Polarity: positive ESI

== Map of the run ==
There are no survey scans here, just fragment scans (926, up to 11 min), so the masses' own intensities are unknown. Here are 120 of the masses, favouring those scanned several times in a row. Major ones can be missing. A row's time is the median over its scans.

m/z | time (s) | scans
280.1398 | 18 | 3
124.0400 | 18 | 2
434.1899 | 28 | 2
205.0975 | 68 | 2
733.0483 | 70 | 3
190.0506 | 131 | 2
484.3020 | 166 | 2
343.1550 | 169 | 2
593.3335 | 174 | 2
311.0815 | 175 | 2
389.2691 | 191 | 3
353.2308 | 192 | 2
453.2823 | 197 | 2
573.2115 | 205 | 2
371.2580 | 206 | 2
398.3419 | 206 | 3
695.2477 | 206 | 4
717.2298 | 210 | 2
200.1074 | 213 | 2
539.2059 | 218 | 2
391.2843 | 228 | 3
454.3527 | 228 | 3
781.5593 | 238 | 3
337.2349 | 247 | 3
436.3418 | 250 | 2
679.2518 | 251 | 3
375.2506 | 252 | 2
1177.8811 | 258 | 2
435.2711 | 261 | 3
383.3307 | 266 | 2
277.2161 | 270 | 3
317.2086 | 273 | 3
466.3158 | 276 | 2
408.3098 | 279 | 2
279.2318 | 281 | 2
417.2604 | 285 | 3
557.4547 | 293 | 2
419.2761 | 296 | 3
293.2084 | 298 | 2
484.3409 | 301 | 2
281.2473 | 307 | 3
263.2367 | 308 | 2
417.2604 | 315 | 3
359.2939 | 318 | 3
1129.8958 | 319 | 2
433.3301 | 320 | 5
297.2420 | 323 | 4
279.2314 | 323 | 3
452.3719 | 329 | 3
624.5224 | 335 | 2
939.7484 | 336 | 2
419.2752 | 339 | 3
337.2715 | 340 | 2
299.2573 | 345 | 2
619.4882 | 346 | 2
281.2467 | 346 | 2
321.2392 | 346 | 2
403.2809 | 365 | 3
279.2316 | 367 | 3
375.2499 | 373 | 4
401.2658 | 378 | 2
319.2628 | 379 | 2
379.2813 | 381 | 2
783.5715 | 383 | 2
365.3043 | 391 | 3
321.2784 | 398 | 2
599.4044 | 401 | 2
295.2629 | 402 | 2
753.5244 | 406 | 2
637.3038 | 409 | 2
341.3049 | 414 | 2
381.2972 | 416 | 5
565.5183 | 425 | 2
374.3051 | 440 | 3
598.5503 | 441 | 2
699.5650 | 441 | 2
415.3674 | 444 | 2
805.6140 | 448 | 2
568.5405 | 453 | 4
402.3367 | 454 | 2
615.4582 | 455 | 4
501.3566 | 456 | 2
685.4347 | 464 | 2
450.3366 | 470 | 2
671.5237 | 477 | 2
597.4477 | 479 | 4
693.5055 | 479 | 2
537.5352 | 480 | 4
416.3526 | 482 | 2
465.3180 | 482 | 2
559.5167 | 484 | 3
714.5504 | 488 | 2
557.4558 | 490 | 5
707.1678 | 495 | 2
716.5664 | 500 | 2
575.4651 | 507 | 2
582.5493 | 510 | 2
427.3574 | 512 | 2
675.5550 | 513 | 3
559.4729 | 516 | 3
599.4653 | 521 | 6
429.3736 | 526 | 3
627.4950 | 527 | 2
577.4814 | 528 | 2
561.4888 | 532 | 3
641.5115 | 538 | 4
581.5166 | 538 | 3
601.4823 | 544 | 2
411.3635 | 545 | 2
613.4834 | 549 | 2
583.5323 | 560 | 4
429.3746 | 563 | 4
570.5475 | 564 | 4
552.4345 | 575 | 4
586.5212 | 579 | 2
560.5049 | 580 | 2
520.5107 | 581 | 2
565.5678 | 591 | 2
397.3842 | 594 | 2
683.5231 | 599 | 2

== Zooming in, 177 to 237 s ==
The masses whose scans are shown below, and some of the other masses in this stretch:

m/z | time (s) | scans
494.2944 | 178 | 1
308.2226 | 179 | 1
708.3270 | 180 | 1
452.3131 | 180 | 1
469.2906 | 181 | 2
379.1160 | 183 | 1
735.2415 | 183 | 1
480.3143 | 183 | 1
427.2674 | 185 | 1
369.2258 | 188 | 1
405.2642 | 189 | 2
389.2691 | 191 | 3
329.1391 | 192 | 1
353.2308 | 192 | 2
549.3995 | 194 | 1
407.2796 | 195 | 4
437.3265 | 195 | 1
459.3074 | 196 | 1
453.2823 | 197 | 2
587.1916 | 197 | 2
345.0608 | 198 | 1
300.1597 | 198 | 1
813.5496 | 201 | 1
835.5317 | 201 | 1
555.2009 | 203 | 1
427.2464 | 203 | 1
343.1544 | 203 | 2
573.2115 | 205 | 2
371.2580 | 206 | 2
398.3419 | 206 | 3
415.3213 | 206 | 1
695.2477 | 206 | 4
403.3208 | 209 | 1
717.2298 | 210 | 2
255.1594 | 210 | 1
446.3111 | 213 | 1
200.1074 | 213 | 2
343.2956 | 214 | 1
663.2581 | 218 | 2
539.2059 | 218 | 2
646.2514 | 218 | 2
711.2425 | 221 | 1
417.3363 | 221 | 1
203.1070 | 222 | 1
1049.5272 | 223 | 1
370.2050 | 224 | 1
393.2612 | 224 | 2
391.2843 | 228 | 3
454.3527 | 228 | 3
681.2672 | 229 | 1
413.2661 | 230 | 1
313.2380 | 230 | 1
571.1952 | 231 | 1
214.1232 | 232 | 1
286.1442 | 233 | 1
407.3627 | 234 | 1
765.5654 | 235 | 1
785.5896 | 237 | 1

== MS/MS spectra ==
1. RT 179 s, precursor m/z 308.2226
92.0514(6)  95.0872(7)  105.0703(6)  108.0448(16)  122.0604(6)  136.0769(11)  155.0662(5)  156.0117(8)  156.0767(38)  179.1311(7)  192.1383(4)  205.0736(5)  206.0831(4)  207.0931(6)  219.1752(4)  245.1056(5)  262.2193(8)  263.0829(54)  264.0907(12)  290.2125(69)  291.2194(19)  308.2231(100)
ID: Ion C18H30NO3+, likely [M+H]+ of C18H29NO3; structure open. Estimated probability 0.94.
Possible structures for C18H29NO3 [M+H]+ (probability): CCCCCc1nc(CCCCCCCC(=O)O)ccc1O (in silico) 7%; 1-hydroxy-12-(5-hydroxy-6-methylpyridin-2-yl)dodecan-6-one, Cc1nc(CCCCCCC(=O)CCCCCO)ccc1O 4%; none of these 89%
Annotated peaks: 105.0703 C8H9+; 108.0448 C6H6NO+; 122.0604 C7H8NO+; 136.0769 C8H10NO+; 192.1383 C12H18NO+; 219.1752 C15H23O+ (C3H7NO2 lost); 262.2193 C17H28NO+ (CH2O2 lost); 290.2125 C18H28NO2+ (H2O lost); 308.2231 precursor

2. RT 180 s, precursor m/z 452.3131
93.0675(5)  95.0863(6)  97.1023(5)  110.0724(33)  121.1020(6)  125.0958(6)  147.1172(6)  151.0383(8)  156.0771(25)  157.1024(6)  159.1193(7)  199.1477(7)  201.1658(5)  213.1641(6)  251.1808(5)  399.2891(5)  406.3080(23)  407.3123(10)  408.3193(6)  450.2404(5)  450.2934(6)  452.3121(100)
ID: Ion C24H42N3O5+, likely [M+H]+ of C24H41N3O5; structure open. Estimated probability 0.89. Class: Carboxylic acids and derivatives. A better scan would help confirm this.
Possible structures for C24H41N3O5 [M+H]+ (probability): O=C(O)CCCCCCCCCCCCCCCCC(=O)NC(Cc1cnc[nH]1)C(=O)O (in silico) 11%; O=C(CCCCCCCC1OC1CCCCCCCCO)NC(Cc1cnc[nH]1)C(=O)O (in silico) 4%; none of these 85%
Annotated peaks: 95.0863 C7H11+; 97.1023 C7H13+; 110.0724 C5H8N3+; 125.0958 C8H13O+; 147.1172 C11H15+; 156.0771 C6H10N3O2+; 157.1024 C12H13+; 199.1477 C15H19+; 201.1658 C15H21+; 213.1641 C16H21+; 406.3080 C23H40N3O3+ (CH2O2 lost); 452.3121 precursor

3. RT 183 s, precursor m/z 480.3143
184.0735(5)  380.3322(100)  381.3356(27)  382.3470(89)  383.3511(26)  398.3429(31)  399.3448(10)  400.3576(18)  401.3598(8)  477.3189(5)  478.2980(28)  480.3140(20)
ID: Ranked ion formulas (unconfirmed): C27H46NO4S+, score 0.71. Top candidate: [M+H]+ of C27H45NO4S. Assuming C27H46NO4S+: fragment formulas: 400.3576 C27H46NO+, 398.3429 C27H44NO+, 382.3470 C27H44N+, 380.3322 C27H42N+. Neutral losses: SO3 to 400.3576.

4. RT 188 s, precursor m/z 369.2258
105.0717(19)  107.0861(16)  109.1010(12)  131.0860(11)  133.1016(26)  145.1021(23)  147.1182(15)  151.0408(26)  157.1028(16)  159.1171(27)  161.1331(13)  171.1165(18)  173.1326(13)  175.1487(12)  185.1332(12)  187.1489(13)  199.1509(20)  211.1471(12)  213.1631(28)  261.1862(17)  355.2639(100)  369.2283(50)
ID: Low-mass fragments fit 161.1331 C12H17+, 159.1171 C12H15+, 157.1028 C12H13+, 147.1182 C11H15+, 145.1021 C11H13+, 133.1016 C10H13+, 131.0860 C10H11+, 107.0861 C8H11+.

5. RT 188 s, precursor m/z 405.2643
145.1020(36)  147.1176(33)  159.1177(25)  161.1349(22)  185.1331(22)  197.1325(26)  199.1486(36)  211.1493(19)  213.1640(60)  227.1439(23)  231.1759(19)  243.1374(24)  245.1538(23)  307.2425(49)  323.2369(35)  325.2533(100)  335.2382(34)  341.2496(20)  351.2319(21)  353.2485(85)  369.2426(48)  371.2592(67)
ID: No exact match. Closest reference: a known compound, C=CCCCCOC(=O)CCC(C)C1CCC2C3C(O)CC4CC(O)CCC4(C)C3CC(=O)C12C ([M+H]+ 489.3575), shifted by -84.0939 (-C6H12). Ion C24H37O5+, neutral C24H36O5. The link is tentative.
Annotated peaks: 145.1020 C11H13+; 147.1176 C11H15+; 159.1177 C12H15+; 185.1331 C14H17+; 197.1325 C15H17+; 199.1486 C15H19+; 211.1493 C16H19+; 213.1640 C16H21+; 227.1439 C16H19O+; 231.1759 C16H23O+; 243.1374 C16H19O2+; 245.1538 C16H21O2+; 307.2425 C23H31+; 325.2533 C23H33O+ (CH4O4 lost); 351.2319 C24H31O2+ (3 H2O lost); 369.2426 C24H33O3+ (2 H2O lost)

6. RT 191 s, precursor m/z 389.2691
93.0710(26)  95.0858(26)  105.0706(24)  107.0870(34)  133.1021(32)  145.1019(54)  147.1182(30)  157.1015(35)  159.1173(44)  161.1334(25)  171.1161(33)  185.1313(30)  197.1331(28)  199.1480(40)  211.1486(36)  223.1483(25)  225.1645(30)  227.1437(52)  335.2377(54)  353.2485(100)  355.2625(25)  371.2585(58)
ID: Composition C24H37O4+; not identified further. Estimated probability 1.00. Class: Steroids and steroid derivatives.
Annotated peaks: 93.0710 C7H9+; 95.0858 C7H11+; 105.0706 C8H9+; 107.0870 C8H11+; 133.1021 C10H13+; 145.1019 C11H13+; 147.1182 C11H15+; 157.1015 C12H13+; 159.1173 C12H15+; 161.1334 C12H17+; 171.1161 C13H15+; 197.1331 C15H17+; 199.1480 C15H19+; 211.1486 C16H19+; 225.1645 C17H21+; 227.1437 C16H19O+; 335.2377 C24H31O+ (3 H2O lost); 353.2485 C24H33O2+ (2 H2O lost); 371.2585 C24H35O3+ (H2O lost)

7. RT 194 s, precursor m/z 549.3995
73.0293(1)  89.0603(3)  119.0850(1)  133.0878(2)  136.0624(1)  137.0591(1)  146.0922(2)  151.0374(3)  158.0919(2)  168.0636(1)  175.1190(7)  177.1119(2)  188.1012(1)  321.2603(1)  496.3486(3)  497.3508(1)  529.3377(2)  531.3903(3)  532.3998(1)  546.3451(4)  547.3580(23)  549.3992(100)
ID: Neutral losses: H2O to 531.3903. Low-mass fragments fit 89.0603 C4H9O2+, 73.0293 C3H5O2+.

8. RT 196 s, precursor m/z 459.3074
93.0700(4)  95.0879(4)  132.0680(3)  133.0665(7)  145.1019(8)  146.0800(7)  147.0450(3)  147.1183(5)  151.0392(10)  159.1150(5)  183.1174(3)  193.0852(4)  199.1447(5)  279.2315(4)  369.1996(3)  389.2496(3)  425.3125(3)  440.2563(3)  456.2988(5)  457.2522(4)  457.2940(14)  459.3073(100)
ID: Ion C26H44NaO5+, likely [M+Na]+ of C26H44O5; structure open. Estimated probability 0.71. Class: Steroids and steroid derivatives. Another ion of the same compound would help confirm this.
Annotated peaks: 93.0700 C7H9+; 133.0665 C9H9O+; 145.1019 C11H13+; 147.0450 C9H7O2+; 147.1183 C11H15+; 151.0392 C8H7O3+; 183.1174 C14H15+; 459.3073 precursor

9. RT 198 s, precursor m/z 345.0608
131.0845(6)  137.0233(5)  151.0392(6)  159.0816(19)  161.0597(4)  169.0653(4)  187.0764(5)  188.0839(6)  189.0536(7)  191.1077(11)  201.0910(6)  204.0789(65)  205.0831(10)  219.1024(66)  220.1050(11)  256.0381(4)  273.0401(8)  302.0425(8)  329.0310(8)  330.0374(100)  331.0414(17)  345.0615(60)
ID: Ion C17H13O8+, likely [M+H]+ of C17H12O8; structure open.

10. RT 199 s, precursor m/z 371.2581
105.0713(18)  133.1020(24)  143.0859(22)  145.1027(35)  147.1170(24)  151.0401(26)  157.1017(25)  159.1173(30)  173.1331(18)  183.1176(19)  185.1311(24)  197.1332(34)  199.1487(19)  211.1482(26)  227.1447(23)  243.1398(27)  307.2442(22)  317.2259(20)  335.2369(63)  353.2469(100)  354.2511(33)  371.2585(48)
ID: Composition C24H35O3+; not identified further. May be an in-source fragment. Estimated probability 1.00.
Annotated peaks: 105.0713 C8H9+; 133.1020 C10H13+; 143.0859 C11H11+; 145.1027 C11H13+; 147.1170 C11H15+; 151.0401 C8H7O3+; 157.1017 C12H13+; 159.1173 C12H15+; 173.1331 C13H17+; 183.1176 C14H15+; 197.1332 C15H17+; 199.1487 C15H19+; 211.1482 C16H19+; 227.1447 C16H19O+; 243.1398 C16H19O2+; 307.2442 C23H31+ (CH2O2 + H2O lost); 317.2259 C24H29+ (3 H2O lost); 335.2369 C24H31O+ (2 H2O lost); 353.2469 C24H33O2+ (H2O lost); 371.2585 precursor

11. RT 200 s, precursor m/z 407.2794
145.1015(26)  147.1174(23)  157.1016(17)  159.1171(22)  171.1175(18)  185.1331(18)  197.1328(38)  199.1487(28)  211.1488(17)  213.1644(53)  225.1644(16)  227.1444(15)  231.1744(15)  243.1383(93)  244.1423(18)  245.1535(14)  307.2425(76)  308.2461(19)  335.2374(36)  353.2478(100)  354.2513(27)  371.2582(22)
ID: 3-alpha-7-beta-12-keto, C24H38O5, [M+H]+, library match (level 2). SMILES CC(CCC(=O)O)C1CCC2C3C(O)CC4CC(O)CCC4(C)C3CC(=O)C12C. (Lipids and lipid-like molecules / Steroids and steroid derivatives).
Annotated peaks: 145.1015 C11H13+; 147.1174 C11H15+; 157.1016 C12H13+; 159.1171 C12H15+; 171.1175 C13H15+; 185.1331 C14H17+; 197.1328 C15H17+; 199.1487 C15H19+; 211.1488 C16H19+; 213.1644 C16H21+; 231.1744 C16H23O+; 245.1535 C16H21O2+; 307.2425 C23H31+; 335.2374 C24H31O+; 353.2478 C24H33O2+ (3 H2O lost); 371.2582 C24H35O3+ (2 H2O lost)

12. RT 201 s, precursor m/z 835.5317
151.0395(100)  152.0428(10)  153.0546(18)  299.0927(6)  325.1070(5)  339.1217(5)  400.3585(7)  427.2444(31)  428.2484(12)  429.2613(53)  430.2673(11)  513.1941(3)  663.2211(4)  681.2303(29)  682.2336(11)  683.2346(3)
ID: [2M+Na]+ of C24H38O5; a weak lead is 7-Ketodeoxycholic acid, CC(CCC(=O)O)C1CCC2C3C(=O)CC4CC(O)CCC4(C)C3CC(O)C12C or something close to it. Another ion of the same compound would help confirm this. Estimated probability 0.57.
Annotated peaks: 151.0395 C8H7O3+; 153.0546 C8H9O3+; 299.0927 C17H15O5+

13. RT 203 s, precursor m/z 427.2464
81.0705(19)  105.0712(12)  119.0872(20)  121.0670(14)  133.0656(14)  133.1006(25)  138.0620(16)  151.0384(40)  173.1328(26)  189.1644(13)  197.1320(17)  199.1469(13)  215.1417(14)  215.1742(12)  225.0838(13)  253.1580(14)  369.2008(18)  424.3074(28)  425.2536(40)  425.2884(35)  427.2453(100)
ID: Best ion formula, uncertain: C26H35O5+. A better scan would help confirm this.

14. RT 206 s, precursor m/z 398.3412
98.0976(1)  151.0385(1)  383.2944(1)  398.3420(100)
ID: Best ion formula, uncertain: C27H44NO+.

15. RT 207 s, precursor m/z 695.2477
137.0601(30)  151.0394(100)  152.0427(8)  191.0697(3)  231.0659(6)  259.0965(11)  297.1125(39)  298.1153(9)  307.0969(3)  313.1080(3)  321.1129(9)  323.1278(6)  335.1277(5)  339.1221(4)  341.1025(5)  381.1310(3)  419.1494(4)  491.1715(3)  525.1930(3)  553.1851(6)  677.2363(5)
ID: Composition C40H39O11+; not identified further. Estimated probability 0.95.
Annotated peaks: 137.0601 C8H9O2+; 151.0394 C8H7O3+; 231.0659 C13H11O4+; 259.0965 C15H15O4+; 297.1125 C18H17O4+; 321.1129 C20H17O4+; 323.1278 C20H19O4+; 335.1277 C21H19O4+; 341.1025 C19H17O6+; 553.1851 C33H29O8+; 677.2363 C40H37O10+ (H2O lost)

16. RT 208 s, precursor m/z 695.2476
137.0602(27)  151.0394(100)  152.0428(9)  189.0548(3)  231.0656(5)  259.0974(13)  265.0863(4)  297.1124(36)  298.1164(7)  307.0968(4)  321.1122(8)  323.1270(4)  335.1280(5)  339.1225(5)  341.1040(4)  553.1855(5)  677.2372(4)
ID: Composition C40H39O11+; not identified further. Estimated probability 0.95.
Annotated peaks: 137.0602 C8H9O2+; 151.0394 C8H7O3+; 231.0656 C13H11O4+; 259.0974 C15H15O4+; 265.0863 C17H13O3+; 297.1124 C18H17O4+; 307.0968 C19H15O4+; 321.1122 C20H17O4+; 323.1270 C20H19O4+; 335.1280 C21H19O4+; 339.1225 C20H19O5+; 341.1040 C19H17O6+; 553.1855 C33H29O8+

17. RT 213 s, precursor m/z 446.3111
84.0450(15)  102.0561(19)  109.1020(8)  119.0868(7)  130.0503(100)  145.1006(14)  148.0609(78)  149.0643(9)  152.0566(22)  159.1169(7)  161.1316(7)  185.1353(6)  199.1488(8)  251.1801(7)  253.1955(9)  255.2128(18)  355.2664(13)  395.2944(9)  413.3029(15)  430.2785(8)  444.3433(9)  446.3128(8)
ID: Best ion formula, uncertain: C23H44NO7+. Estimated probability 0.61.
Annotated peaks: 84.0450 C4H6NO+; 102.0561 C4H8NO2+; 109.1020 C8H13+; 119.0868 C9H11+; 130.0503 C5H8NO3+; 145.1006 C11H13+; 148.0609 C5H10NO4+; 152.0566 C4H10NO5+; 159.1169 C12H15+; 199.1488 C15H19+; 430.2785 C22H40NO7+ (CH4 lost); 446.3128 precursor

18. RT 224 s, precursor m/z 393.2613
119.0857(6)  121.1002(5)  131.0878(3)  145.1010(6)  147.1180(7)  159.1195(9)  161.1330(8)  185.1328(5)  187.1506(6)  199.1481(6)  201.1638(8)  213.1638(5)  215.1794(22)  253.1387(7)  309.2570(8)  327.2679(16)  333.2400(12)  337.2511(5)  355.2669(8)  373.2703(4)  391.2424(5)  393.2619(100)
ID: Best ion formula, uncertain: C21H38NaO5+. Estimated probability 0.50.
Annotated peaks: 119.0857 C9H11+; 145.1010 C11H13+; 147.1180 C11H15+; 161.1330 C12H17+; 185.1328 C14H17+; 199.1481 C15H19+; 201.1638 C15H21+; 333.2400 C19H34NaO3+ (C2H4O2 lost); 393.2619 precursor

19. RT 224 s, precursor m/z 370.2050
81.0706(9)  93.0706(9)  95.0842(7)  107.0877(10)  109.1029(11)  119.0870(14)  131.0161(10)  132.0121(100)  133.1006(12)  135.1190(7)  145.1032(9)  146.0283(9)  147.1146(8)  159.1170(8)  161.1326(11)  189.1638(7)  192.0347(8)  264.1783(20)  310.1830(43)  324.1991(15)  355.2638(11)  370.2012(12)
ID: Best ion formula, uncertain: C19H32NO4S+. Estimated probability 0.62.
Annotated peaks: 81.0706 C6H9+; 93.0706 C7H9+; 119.0870 C9H11+; 131.0161 C5H7O2S+; 132.0121 C4H6NO2S+; 133.1006 C10H13+; 146.0283 C5H8NO2S+; 159.1170 C12H15+; 161.1326 C12H17+; 189.1638 C14H21+; 192.0347 C6H10NO4S+; 264.1783 C16H26NS+; 310.1830 C17H28NO2S+ (C2H4O2 lost); 324.1991 C18H30NO2S+ (CH2O2 lost)

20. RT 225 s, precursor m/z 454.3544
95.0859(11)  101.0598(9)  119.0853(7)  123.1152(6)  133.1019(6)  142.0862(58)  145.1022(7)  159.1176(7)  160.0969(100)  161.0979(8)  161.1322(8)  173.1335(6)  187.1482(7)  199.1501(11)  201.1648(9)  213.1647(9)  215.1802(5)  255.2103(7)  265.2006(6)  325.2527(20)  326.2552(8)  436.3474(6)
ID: Best ion formula, uncertain: C26H48NO5+. Estimated probability 0.54.
Possible structures (probability): CCCCCCCCCCCCCC(CC1OC(=O)C1C)OC(=O)C(CC(C)C)NC=O as [M+H]+ 15%; CCC1C(O)C2C3CCC(C(C)CCC(=O)O)C3(C)CC(O)C2C2(C)CCC(O)CC12 as [M+NH4]+ 4%; CCCCCCCCCCC1C(=O)OC1CC(CCCC)OC(=O)C(CC(C)C)NC=O as [M+H]+ 3%; none of these 78%
Annotated peaks: 95.0859 C7H11+; 101.0598 C5H9O2+; 119.0853 C9H11+; 133.1019 C10H13+; 142.0862 C7H12NO2+; 145.1022 C11H13+; 159.1176 C12H15+; 160.0969 C7H14NO3+; 161.1322 C12H17+; 173.1335 C13H17+; 187.1482 C14H19+; 199.1501 C15H19+; 201.1648 C15H21+; 213.1647 C16H21+; 215.1802 C16H23+; 265.2006 C13H29O5+; 325.2527 C23H33O+

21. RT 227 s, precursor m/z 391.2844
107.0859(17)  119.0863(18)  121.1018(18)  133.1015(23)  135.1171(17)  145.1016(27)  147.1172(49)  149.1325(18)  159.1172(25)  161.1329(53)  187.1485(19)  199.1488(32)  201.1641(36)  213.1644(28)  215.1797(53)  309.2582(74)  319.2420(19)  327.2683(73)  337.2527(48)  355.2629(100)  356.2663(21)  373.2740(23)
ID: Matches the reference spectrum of 12-Ketolithocholic acid. Formula C24H38O4, ion [M+H]+, structure CC(CCC(=O)O)C1CCC2C3CCC4CC(O)CCC4(C)C3CC(=O)C12C.
Annotated peaks: 107.0859 C8H11+; 119.0863 C9H11+; 133.1015 C10H13+; 145.1016 C11H13+; 147.1172 C11H15+; 149.1325 C11H17+; 159.1172 C12H15+; 161.1329 C12H17+; 187.1485 C14H19+; 199.1488 C15H19+; 201.1641 C15H21+; 213.1644 C16H21+; 215.1797 C16H23+; 309.2582 C23H33+; 319.2420 C24H31+; 327.2683 C23H35O+ (CH2O2 + H2O lost); 337.2527 C24H33O+ (3 H2O lost); 355.2629 C24H35O2+ (2 H2O lost); 373.2740 C24H37O3+ (H2O lost)

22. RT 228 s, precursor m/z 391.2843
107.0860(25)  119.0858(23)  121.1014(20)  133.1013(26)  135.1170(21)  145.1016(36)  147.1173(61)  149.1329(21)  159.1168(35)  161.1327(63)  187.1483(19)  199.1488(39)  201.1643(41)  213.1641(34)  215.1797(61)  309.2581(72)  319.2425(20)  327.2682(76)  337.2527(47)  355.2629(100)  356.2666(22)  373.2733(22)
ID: Putatively 12-Ketolithocholic acid (C24H38O4, [M+H]+): CC(CCC(=O)O)C1CCC2C3CCC4CC(O)CCC4(C)C3CC(=O)C12C.
Annotated peaks: 107.0860 C8H11+; 119.0858 C9H11+; 133.1013 C10H13+; 145.1016 C11H13+; 147.1173 C11H15+; 149.1329 C11H17+; 159.1168 C12H15+; 161.1327 C12H17+; 187.1483 C14H19+; 199.1488 C15H19+; 201.1643 C15H21+; 213.1641 C16H21+; 215.1797 C16H23+; 309.2581 C23H33+; 319.2425 C24H31+; 327.2682 C23H35O+ (CH2O2 + H2O lost); 337.2527 C24H33O+ (3 H2O lost); 355.2629 C24H35O2+ (2 H2O lost); 373.2733 C24H37O3+ (H2O lost)

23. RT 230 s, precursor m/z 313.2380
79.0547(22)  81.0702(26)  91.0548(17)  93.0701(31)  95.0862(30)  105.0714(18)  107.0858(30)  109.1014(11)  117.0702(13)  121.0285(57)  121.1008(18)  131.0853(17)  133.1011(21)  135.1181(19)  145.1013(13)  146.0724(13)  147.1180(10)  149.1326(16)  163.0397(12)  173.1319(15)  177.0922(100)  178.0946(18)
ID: Best ion formula, uncertain: C18H33O4+. Estimated probability 0.89.
Annotated peaks: 79.0547 C6H7+; 81.0702 C6H9+; 91.0548 C7H7+; 93.0701 C7H9+; 95.0862 C7H11+; 105.0714 C8H9+; 107.0858 C8H11+; 109.1014 C8H13+; 117.0702 C9H9+; 121.0285 C7H5O2+; 131.0853 C10H11+; 133.1011 C10H13+; 145.1013 C11H13+; 147.1180 C11H15+; 149.1326 C11H17+

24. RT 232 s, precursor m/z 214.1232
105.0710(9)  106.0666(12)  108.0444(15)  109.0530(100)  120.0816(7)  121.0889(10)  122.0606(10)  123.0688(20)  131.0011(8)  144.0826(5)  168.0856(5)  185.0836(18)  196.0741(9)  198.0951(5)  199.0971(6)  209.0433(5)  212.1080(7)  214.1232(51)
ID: [M+H]+ of C14H15NO; best candidate, uncertain: 4-(2-ethylanilino)phenol, CCc1ccccc1Nc1ccc(O)cc1. Estimated probability 0.57. Class: Benzene and substituted derivatives.
Possible structures for C14H15NO [M+H]+ (probability): 4-(2-ethylanilino)phenol, CCc1ccccc1Nc1ccc(O)cc1 57%; 4-(4-ethylanilino)phenol, CCc1ccc(Nc2ccc(O)cc2)cc1 4%; none of these 39%
Annotated peaks: 105.0710 C8H9+; 106.0666 C7H8N+; 108.0444 C6H6NO+; 120.0816 C8H10N+ (C6H6O lost); 122.0606 C7H8NO+ (C7H8 lost); 214.1232 precursor

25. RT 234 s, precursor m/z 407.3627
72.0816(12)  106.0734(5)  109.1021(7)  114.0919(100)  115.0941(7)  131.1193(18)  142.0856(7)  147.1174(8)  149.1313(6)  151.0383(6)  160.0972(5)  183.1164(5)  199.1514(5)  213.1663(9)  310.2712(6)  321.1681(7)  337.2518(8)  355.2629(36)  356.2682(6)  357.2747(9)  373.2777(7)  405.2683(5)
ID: Low-mass fragments fit 147.1174 C11H15+, 131.1193 C6H15N2O+, 109.1021 C8H13+, 72.0816 C4H10N+.

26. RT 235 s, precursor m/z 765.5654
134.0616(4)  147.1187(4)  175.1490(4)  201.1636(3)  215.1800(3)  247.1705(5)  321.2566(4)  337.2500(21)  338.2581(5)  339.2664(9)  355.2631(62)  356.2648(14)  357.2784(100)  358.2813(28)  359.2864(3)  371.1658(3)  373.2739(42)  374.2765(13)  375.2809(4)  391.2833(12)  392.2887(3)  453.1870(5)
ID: Ion C48H77O7+, likely [M+H]+ of C48H76O7; structure open. Estimated probability 0.75.
Possible structures (probability): CC(CCC(=O)OC1CCC2(C)C(C1)CC(O)C1C2CCC2(C)C(C(C)CCC(=O)O)CCC12)C1CCC2C3C(=O)CC4CC(O)CCC4(C)C3CCC12C as [M+H]+ 13%; CC(CCC(=O)O)C1CCC2C3C(O)CC4CC(OC(=O)CCC(C)C5CCC6C7C(O)CC8CC(O)CCC8(C)C7CC(O)C56C)CCC4(C)C3CCC12C as [M+H-H2O]+ 9%; CC(CCC(=O)OC1CCC2(C)C(CCC3C2CC(O)C2(C)C(C(C)CCC(=O)O)CCC32)C1)C1CCC2C3CCC4CC(O)CCC4(C)C3CC(=O)C12C as [M+H]+ 4%; CC(CCC(=O)O)C1CCC2C3C(O)CC4CC(OC(=O)CCC(C)C5CCC6C7CCC8CC(O)CCC8(C)C7CC(=O)C56C)CCC4(C)C3CCC12C as [M+H]+ (in silico) 3%; none of these 71%
Annotated peaks: 175.1490 C13H19+; 247.1705 C16H23O2+; 355.2631 C24H35O2+; 357.2784 C24H37O2+; 373.2739 C24H37O3+; 391.2833 C24H39O4+

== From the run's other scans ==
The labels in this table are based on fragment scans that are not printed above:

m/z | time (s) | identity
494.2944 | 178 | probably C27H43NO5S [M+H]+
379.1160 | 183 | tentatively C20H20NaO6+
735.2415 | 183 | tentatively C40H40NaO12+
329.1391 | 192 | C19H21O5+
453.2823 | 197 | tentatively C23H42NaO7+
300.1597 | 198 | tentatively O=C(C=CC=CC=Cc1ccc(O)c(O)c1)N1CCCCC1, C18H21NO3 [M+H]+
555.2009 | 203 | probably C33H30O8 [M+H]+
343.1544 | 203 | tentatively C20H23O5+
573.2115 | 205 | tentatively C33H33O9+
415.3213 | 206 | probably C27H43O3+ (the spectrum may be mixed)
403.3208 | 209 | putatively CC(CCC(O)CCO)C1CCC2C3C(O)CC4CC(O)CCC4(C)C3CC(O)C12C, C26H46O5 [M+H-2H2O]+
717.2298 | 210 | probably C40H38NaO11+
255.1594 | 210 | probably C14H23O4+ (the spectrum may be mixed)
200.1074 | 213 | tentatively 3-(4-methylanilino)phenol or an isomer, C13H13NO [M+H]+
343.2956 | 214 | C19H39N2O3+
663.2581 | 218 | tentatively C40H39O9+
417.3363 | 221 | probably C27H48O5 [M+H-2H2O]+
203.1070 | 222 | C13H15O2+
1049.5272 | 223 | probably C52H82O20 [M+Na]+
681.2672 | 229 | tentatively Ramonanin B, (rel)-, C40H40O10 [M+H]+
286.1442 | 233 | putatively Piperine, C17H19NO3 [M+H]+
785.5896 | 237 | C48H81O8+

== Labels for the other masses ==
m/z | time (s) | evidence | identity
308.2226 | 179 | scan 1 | probably C18H29NO3 [M+H]+
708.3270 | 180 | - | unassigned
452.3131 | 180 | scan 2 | probably C24H41N3O5 [M+H]+
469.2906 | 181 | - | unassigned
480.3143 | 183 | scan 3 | unassigned
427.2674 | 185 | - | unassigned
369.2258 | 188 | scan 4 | unassigned
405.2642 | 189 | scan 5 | probably C24H36O5 [M+H]+
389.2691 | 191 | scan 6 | C24H37O4+
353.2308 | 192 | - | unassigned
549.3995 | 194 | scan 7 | unassigned
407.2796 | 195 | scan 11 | putatively 3-alpha-7-beta-12-keto, C24H38O5 [M+H]+
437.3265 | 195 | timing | probably [M+H]+ of the molecule that gives 459.3074 (C26H44O5)
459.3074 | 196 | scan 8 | probably C26H44O5 [M+Na]+
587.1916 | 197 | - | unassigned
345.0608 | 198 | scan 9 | probably C17H12O8 [M+H]+
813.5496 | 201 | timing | probably [2M+H]+ of the molecule that gives 835.5317 (tentatively 7-Ketodeoxycholic acid or an isomer)
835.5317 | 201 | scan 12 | tentatively 7-Ketodeoxycholic acid or an isomer, C24H38O5 [2M+Na]+
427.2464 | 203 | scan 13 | tentatively C26H35O5+
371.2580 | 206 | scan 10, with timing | probably [M+H-2H2O]+ of the molecule that gives 835.5317 (tentatively 7-Ketodeoxycholic acid or an isomer)
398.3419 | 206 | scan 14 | tentatively C27H44NO+
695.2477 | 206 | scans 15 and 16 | C40H39O11+
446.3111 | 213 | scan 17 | tentatively C23H44NO7+
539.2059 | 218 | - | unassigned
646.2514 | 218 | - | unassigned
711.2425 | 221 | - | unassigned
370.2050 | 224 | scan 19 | tentatively C19H32NO4S+
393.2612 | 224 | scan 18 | tentatively C21H38NaO5+
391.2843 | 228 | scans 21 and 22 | putatively 12-Ketolithocholic acid, C24H38O4 [M+H]+
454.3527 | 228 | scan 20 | tentatively C26H48NO5+
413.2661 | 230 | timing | probably [M+Na]+ of the molecule that gives 391.2843 (putatively 12-Ketolithocholic acid)
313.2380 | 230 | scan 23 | tentatively C18H33O4+
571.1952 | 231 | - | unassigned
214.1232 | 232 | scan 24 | tentatively 4-(2-ethylanilino)phenol, C14H15NO [M+H]+
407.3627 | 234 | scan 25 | unassigned
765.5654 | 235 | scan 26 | probably C48H76O7 [M+H]+

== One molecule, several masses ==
- At 196 s, 2 masses probably come from one molecule, C26H44O5: 459.3074 [M+Na]+ and 437.3265 [M+H]+.
- At 201 s, 3 masses probably come from one molecule, tentatively 7-Ketodeoxycholic acid or an isomer (C24H38O5): 835.5317 [2M+Na]+, 371.2580 [M+H-2H2O]+ and 813.5496 [2M+H]+.
- At 228 s, 2 masses probably come from one molecule, putatively 12-Ketolithocholic acid (C24H38O4): 391.2843 [M+H]+ and 413.2661 [M+Na]+.